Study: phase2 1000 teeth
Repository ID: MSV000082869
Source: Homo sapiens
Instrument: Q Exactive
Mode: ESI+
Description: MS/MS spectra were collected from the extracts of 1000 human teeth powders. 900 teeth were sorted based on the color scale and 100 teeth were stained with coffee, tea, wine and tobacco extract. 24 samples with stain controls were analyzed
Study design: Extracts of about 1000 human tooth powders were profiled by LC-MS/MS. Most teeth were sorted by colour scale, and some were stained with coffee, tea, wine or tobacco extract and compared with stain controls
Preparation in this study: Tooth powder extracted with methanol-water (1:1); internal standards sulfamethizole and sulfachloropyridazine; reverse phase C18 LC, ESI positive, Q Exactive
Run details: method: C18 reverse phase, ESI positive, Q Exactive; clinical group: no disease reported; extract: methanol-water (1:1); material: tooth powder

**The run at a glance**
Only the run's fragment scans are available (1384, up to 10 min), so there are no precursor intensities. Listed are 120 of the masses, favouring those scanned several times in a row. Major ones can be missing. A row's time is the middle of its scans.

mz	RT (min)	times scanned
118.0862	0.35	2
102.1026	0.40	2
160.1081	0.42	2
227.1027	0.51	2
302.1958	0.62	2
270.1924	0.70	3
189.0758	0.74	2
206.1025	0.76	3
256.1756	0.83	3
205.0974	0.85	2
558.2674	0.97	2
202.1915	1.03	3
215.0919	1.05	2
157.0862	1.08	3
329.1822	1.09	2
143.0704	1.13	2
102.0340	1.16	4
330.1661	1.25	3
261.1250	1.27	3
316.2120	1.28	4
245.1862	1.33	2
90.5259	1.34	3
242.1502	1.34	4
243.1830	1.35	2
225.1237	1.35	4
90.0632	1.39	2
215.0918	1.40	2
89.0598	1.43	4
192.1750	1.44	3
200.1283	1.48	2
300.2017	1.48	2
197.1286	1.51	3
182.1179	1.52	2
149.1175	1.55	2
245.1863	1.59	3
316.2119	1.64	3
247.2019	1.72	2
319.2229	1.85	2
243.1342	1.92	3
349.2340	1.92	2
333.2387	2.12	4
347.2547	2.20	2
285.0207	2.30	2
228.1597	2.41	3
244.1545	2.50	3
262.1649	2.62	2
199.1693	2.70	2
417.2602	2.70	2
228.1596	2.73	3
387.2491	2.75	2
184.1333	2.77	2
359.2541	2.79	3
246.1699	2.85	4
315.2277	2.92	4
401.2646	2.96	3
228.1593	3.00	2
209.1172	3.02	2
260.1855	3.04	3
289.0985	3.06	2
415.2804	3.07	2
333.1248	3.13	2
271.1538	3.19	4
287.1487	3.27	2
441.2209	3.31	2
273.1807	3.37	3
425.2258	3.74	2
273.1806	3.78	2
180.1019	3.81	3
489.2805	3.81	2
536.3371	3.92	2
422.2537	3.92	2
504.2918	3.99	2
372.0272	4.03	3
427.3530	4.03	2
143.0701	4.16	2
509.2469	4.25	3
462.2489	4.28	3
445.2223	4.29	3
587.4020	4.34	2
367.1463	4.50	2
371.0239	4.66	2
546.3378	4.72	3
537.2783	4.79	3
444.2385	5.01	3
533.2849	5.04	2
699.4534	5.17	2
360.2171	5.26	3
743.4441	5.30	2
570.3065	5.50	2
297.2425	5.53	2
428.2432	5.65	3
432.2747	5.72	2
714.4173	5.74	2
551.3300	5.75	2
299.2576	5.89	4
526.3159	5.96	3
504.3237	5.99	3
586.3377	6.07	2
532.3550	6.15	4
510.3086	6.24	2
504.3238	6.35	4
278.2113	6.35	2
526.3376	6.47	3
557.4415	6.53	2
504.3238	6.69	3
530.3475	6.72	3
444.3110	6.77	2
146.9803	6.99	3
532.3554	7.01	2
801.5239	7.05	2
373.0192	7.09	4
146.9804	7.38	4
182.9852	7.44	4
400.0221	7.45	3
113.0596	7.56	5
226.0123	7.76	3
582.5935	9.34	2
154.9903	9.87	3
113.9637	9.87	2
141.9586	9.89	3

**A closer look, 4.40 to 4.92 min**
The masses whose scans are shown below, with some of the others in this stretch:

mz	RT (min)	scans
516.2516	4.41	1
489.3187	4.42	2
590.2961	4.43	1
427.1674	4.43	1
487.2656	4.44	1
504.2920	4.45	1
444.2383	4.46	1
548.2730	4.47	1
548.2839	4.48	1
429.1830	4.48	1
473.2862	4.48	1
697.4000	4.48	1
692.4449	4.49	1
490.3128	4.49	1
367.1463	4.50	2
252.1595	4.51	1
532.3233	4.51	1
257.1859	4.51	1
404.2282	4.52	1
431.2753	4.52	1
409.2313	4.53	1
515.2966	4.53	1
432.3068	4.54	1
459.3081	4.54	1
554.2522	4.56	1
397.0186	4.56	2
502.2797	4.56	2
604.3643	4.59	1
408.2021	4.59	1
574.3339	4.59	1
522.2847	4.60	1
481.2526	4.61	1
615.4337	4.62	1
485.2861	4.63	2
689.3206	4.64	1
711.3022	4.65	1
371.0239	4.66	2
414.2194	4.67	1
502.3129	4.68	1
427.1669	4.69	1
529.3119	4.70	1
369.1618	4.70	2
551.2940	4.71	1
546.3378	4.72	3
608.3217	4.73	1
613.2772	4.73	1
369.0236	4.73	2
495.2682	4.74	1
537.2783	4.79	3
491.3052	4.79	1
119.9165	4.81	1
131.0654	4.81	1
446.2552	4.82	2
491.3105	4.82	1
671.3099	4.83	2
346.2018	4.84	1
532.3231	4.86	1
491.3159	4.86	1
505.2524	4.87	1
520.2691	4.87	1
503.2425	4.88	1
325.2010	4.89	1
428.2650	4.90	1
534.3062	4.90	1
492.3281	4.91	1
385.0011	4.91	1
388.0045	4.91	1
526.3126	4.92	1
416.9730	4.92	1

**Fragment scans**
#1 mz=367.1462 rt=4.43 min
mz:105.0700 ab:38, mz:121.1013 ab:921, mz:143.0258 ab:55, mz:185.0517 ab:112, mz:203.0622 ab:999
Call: Low-mass fragments fit 121.1013 C9H13+. Ranked ion formulas (unconfirmed): C21H20FN2O3+, score 0.32. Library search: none.

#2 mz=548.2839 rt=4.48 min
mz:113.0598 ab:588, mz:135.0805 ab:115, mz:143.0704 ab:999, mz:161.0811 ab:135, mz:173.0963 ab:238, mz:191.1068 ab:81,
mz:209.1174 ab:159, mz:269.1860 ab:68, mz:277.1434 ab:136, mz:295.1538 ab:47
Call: Likely formula C29H38O9 ([M+NH4]+, ion C29H42NO9+). Class: Benzene and substituted derivatives.
Chance of each structure for C29H38O9 [M+NH4]+:
  19% C=C(C)C(=O)OCC(O)COc1ccc(C(C)(C)c2ccc(OCC(O)COC(=O)C(C)CO)cc2)cc1 (in silico)
  81% something else

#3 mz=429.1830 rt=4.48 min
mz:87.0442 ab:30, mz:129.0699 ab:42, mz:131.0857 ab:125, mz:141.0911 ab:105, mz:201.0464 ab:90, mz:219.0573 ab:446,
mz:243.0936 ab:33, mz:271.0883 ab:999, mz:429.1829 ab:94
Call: Low-mass fragments fit 141.0911 C8H13O2+, 131.0857 C10H11+. Ranked ion formulas (unconfirmed): C24H30O5P+, score 0.35. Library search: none.

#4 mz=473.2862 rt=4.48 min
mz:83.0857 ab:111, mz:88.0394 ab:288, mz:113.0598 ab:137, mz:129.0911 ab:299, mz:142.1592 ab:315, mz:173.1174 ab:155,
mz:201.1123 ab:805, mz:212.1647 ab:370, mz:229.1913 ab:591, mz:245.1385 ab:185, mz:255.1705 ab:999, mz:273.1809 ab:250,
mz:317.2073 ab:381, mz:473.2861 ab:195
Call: Tentative composition C23H41N2O8+.

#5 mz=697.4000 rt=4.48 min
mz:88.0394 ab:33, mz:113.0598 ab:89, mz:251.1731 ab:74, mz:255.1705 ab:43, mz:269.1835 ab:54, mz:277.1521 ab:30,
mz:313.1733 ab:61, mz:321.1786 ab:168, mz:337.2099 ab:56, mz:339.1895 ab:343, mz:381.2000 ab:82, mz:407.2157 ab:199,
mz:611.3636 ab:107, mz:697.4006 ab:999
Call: Tentative composition C32H58N4NaO11+.

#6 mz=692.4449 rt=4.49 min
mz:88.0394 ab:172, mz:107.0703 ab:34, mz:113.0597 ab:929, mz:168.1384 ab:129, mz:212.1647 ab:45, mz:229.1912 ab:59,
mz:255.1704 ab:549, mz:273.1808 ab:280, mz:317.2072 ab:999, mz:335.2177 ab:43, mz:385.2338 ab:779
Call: Assigned product ions: 385.2338 C19H33N2O6+, 317.2072 C15H29N2O5+, 113.0597 C6H9O2+. Likely formula C32H58N4O11 ([M+NH4]+, ion C32H62N5O11+). Class: Carboxylic acids and derivatives.

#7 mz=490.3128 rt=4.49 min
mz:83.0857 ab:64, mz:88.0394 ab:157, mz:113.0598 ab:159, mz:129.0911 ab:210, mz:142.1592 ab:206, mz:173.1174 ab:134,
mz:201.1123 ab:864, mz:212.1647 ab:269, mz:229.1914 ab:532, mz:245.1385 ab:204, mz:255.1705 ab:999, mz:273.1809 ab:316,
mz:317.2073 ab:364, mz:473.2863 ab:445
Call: Mass differences fit NH3 to 473.2863. Fragments: 255.1705 C13H23N2O3+, 229.1914 C12H25N2O2+, 201.1123 C10H17O4+. Likely formula C23H40N2O8 ([M+NH4]+, ion C23H44N3O8+). Class: Carboxylic acids and derivatives.

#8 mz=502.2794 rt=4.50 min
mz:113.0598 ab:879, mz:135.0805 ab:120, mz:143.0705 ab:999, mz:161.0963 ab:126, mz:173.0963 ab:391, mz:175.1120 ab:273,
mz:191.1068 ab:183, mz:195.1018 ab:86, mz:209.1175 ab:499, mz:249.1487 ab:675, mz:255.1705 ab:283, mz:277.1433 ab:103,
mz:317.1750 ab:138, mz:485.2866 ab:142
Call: Fragment formulas: 249.1487 C15H21O3+, 209.1175 C12H17O3+, 143.0705 C7H11O3+, 113.0598 C6H9O2+. Likely formula C28H36O7 ([M+NH4]+, ion C28H40NO7+). Class: Benzene and substituted derivatives.

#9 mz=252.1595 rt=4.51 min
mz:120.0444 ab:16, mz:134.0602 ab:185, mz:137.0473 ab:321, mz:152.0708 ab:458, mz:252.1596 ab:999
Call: Peaks explained: 152.0708 C8H10NO2+, 134.0602 C8H8NO+. Likely formula C14H21NO3 ([M+H]+, ion C14H22NO3+). Class: Benzene and substituted derivatives.
Chance of each structure for C14H21NO3 [M+H]+:
  45% 2-butoxyethyl 4-(methylamino)benzoate, CCCCOCCOC(=O)c1ccc(NC)cc1
  7% 2-(2-methylpropoxy)ethyl 4-(methylamino)benzoate, CNc1ccc(C(=O)OCCOCC(C)C)cc1
  4% 2-[(2-methylpropan-2-yl)oxy]ethyl 4-(methylamino)benzoate, CNc1ccc(C(=O)OCCOC(C)(C)C)cc1
  44% something else

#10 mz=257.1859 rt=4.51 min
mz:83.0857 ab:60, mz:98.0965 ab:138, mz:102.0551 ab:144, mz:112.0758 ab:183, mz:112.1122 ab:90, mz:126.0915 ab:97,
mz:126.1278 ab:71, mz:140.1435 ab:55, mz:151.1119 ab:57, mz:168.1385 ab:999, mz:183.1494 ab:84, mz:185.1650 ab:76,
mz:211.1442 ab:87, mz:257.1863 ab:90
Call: Fragments: 168.1385 C10H18NO+, 112.0758 C6H10NO+. Likely formula C13H24N2O3 ([M+H]+, ion C13H25N2O3+).

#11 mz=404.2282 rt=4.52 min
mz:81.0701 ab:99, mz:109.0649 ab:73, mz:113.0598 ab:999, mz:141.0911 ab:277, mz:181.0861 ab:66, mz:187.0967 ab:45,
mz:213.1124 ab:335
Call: Fragments: 213.1124 C11H17O4+, 181.0861 C10H13O3+, 141.0911 C8H13O2+, 113.0598 C6H9O2+, 109.0649 C7H9O+, 81.0701 C6H9+. Likely formula C19H30O8 ([M+NH4]+, ion C19H34NO8+). Class: Carboxylic acids and derivatives.

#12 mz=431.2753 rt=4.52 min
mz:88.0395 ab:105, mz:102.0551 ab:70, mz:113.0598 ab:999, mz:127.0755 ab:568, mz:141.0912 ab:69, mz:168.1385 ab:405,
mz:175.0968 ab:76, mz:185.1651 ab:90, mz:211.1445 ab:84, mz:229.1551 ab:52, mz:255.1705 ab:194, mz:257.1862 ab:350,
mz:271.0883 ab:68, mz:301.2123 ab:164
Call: Tentative composition C21H39N2O7+.

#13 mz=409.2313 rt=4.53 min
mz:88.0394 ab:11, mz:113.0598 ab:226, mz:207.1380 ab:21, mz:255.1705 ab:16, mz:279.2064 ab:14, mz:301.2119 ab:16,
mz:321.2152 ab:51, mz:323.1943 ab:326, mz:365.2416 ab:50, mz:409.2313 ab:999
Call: Likely formula C19H34N2O6 ([M+Na]+, ion C19H34N2NaO6+). Class: Carboxylic acids and derivatives.

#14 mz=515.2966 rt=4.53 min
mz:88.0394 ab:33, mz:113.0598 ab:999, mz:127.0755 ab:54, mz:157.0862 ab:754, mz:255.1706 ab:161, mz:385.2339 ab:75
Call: Peaks explained: 157.0862 C8H13O3+, 113.0598 C6H9O2+. Tentative composition C25H43N2O9+.
Chance of each structure for C25H42N2O9 [M+H]+:
  35% C=C(C)C(=O)OCCOC(=O)NCCC(C)CC(C)(C)C(CCO)NC(=O)OCCOC(=O)C(=C)C
  65% something else

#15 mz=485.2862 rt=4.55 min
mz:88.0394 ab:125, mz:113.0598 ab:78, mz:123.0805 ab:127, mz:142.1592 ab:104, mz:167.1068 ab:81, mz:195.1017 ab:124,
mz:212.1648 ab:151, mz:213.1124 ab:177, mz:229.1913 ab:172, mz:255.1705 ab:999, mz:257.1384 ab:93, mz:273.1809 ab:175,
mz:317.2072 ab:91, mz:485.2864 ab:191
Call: Tentative composition C24H41N2O8+.

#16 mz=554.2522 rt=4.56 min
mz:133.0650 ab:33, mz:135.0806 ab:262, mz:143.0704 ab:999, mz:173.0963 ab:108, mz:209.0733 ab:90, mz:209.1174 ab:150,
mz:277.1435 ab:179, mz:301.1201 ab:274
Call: Likely formula C28H37ClO8 ([M+NH4]+, ion C28H41ClNO8+). Class: Benzene and substituted derivatives.

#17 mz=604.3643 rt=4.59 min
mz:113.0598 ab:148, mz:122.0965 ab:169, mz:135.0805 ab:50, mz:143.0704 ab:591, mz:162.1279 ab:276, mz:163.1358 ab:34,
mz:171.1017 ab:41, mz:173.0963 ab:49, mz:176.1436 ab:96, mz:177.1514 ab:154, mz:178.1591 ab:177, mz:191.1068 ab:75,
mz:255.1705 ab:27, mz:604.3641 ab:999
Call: Low-mass fragments fit 162.1279 C11H16N+, 143.0704 C7H11O3+, 122.0965 C8H12N+. Ranked ion formulas (unconfirmed): C37H50NO6+, score 0.48. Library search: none.

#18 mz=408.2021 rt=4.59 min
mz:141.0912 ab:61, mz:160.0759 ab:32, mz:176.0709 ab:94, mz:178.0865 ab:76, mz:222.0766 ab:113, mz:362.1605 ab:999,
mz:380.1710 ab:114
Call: Mass differences fit C2H4 to 380.1710, C2H6O to 362.1605. Assigned ions: 380.1710 C19H26NO7+, 362.1605 C19H24NO6+, 222.0766 C11H12NO4+, 178.0865 C10H12NO2+, 176.0709 C10H10NO2+, 141.0912 C8H13O2+. Tentative composition C21H30NO7+.

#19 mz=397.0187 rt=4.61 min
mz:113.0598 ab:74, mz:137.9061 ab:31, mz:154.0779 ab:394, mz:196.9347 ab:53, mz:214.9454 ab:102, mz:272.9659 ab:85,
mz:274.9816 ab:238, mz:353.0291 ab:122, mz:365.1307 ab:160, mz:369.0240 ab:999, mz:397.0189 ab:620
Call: Mass differences fit CO to 369.0240, CO2 to 353.0291. Low-mass fragments fit 113.0598 C6H9O2+. Ranked ion formulas (unconfirmed): C19H14BrN2O3+, score 0.11. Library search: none.

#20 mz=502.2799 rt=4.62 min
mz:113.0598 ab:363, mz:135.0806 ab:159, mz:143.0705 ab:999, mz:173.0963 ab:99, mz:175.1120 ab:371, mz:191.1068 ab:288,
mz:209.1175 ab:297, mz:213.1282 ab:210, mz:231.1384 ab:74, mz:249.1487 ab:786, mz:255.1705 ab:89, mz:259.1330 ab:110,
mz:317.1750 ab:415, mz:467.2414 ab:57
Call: Fragments: 317.1750 C19H25O4+, 249.1487 C15H21O3+, 209.1175 C12H17O3+, 175.1120 C12H15O+, 143.0705 C7H11O3+, 113.0598 C6H9O2+. Likely formula C28H36O7 ([M+NH4]+, ion C28H40NO7+). Class: Benzene and substituted derivatives.

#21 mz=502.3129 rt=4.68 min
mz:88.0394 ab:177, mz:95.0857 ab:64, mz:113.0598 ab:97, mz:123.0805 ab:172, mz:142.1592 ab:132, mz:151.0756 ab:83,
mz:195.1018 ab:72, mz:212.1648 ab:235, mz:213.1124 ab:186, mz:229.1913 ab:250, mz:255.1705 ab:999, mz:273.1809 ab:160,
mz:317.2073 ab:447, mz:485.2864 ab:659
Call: Composition C24H44N3O8+; not identified further.

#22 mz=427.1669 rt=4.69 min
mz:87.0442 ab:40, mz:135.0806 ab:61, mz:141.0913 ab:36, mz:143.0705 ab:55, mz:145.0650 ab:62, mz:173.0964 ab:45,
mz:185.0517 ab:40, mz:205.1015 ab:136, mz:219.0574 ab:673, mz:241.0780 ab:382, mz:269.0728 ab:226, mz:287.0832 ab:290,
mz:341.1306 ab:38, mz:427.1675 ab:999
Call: Low-mass fragments fit 143.0705 C7H11O3+, 141.0913 C8H13O2+, 135.0806 C9H11O+, 87.0442 C4H7O2+. Ranked ion formulas (unconfirmed): C24H28O5P+, score 0.22. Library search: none.

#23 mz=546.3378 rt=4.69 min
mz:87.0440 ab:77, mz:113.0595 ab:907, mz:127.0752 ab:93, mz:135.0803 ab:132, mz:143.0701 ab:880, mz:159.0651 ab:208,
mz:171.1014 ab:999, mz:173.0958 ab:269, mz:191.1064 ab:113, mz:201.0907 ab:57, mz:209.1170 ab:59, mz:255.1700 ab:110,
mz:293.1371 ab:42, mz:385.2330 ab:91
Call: Likely formula C26H44N2O9 ([M+NH4]+, ion C26H48N3O9+). Class: Carboxylic acids and derivatives. Another ion of the same compound would help confirm this.

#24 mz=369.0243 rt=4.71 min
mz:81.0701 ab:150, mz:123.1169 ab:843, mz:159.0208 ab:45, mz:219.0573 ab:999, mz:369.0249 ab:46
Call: Reads as inorganic or metal-containing ion. This scan alone may not settle the call.

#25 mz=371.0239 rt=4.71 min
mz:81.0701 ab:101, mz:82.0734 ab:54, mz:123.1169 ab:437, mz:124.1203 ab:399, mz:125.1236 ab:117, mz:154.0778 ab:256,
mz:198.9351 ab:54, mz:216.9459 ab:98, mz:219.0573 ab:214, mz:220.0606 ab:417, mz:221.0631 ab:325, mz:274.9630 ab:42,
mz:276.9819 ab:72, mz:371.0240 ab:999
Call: Reads as inorganic or metal-containing ion. This scan alone may not settle the call.

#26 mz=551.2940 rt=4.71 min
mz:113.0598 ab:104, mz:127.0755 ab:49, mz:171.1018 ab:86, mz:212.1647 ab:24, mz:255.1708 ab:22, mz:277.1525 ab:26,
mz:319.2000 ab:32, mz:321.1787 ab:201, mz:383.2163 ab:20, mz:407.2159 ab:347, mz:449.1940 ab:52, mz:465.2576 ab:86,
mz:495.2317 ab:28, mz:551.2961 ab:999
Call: Elutes with scan 23, and together they fit one molecule, C26H44N2O9, as [M+NH4]+ there and [M+Na]+ here. The ion is then C26H44N2NaO9+.

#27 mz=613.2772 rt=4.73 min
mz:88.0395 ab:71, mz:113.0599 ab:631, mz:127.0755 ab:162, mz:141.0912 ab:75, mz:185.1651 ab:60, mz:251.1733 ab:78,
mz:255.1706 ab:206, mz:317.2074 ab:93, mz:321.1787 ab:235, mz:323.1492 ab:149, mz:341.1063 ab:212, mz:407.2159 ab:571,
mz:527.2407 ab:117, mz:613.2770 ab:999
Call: Low-mass fragments fit 141.0912 C8H13O2+, 127.0755 C7H11O2+, 113.0599 C6H9O2+, 88.0395 C3H6NO2+. No formula scored well. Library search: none.

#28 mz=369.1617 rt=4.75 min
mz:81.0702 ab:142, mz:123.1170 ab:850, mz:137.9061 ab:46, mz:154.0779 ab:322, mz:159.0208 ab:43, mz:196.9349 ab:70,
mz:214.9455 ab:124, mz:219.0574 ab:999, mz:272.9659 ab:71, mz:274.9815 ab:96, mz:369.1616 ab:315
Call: Ranked ion formulas (unconfirmed): C23H26ClO2+, score 0.62. Assuming C23H26ClO2+: peaks explained: 219.0574 C13H12ClO+, 123.1170 C9H15+. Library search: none.

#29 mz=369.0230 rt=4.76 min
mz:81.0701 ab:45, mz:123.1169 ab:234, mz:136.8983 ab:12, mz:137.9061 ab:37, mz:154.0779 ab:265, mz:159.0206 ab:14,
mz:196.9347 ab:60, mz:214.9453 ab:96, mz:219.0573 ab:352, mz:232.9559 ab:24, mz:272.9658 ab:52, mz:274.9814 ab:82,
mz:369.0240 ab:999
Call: Reads as inorganic or metal-containing ion. This scan alone may not settle the call.

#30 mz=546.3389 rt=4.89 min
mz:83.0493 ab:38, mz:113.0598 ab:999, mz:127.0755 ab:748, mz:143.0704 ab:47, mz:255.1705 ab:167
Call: Likely formula C26H44N2O9 ([M+NH4]+, ion C26H48N3O9+). Another ion of the same compound would help confirm this.

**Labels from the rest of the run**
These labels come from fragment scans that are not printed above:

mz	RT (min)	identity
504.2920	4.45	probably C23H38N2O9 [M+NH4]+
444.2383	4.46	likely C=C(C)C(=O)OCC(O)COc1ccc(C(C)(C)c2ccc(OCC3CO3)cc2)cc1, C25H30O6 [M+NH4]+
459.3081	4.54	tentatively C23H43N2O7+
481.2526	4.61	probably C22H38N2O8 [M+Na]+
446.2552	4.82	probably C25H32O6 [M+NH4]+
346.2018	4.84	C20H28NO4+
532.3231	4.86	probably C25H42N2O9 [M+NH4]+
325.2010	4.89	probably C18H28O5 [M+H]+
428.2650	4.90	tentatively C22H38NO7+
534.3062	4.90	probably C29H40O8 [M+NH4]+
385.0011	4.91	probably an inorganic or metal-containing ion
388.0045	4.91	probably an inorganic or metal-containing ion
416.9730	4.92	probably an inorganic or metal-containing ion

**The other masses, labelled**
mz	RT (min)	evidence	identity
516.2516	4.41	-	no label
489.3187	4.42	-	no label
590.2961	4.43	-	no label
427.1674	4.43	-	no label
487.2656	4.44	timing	probably [M+H]+ of the molecule that gives 504.2920 (C23H38N2O9)
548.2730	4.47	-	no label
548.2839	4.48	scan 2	probably C29H38O9 [M+NH4]+
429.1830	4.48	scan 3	no label
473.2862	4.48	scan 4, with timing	probably [M+H]+ of the molecule that gives 490.3128 (C23H40N2O8)
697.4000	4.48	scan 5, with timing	probably [M+Na]+ of the molecule that gives 692.4449 (C32H58N4O11)
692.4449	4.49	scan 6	probably C32H58N4O11 [M+NH4]+
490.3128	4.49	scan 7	probably C23H40N2O8 [M+NH4]+
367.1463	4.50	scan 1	no label
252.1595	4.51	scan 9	probably C14H21NO3 [M+H]+
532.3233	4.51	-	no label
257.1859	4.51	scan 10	probably C13H24N2O3 [M+H]+
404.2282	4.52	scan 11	probably C19H30O8 [M+NH4]+
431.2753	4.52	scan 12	tentatively C21H39N2O7+
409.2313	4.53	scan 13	probably C19H34N2O6 [M+Na]+
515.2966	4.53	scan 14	tentatively C25H43N2O9+
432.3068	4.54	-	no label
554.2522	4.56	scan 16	probably C28H37ClO8 [M+NH4]+
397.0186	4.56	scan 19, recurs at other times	no label (perhaps background, or a peak's tail)
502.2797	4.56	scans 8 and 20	probably C28H36O7 [M+NH4]+
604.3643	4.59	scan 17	no label
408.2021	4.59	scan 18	tentatively C21H30NO7+
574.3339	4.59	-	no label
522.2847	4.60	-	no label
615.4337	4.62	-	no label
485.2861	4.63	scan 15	tentatively C24H41N2O8+
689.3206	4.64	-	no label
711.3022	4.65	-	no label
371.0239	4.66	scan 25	probably an inorganic or metal-containing ion
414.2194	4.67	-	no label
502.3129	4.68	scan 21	C24H44N3O8+
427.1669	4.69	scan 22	no label
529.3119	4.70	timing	probably [M+H]+ of the molecule that gives 546.3378 (C26H44N2O9)
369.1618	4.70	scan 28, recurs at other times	no label (perhaps background, or a peak's tail)
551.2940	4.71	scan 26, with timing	probably [M+Na]+ of the molecule that gives 546.3378 (C26H44N2O9)
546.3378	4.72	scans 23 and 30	probably C26H44N2O9 [M+NH4]+
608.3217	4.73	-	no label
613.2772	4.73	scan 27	no label
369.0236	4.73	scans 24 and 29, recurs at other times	probably an inorganic or metal-containing ion (perhaps background, or a peak's tail)
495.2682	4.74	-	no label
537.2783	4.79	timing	probably [M+Na]+ of the molecule that gives 532.3231 (C25H42N2O9)
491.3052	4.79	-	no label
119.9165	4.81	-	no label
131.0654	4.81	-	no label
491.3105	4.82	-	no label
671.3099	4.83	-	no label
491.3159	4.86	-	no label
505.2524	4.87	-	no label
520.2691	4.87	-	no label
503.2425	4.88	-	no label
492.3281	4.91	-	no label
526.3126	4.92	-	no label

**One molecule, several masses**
- At 4.45 min, 2 masses probably come from one molecule, C23H38N2O9: 504.2920 [M+NH4]+ and 487.2656 [M+H]+.
- At 4.49 min, 2 masses probably come from one molecule, C32H58N4O11: 692.4449 [M+NH4]+ and 697.4000 [M+Na]+.
- At 4.49 min, 2 masses probably come from one molecule, C23H40N2O8: 490.3128 [M+NH4]+ and 473.2862 [M+H]+.
- At 4.72 min, 3 masses probably come from one molecule, C26H44N2O9: 546.3378 [M+NH4]+, 529.3119 [M+H]+ and 551.2940 [M+Na]+.
- At 4.86 min, 2 masses probably come from one molecule, C25H42N2O9: 532.3231 [M+NH4]+ and 537.2783 [M+Na]+.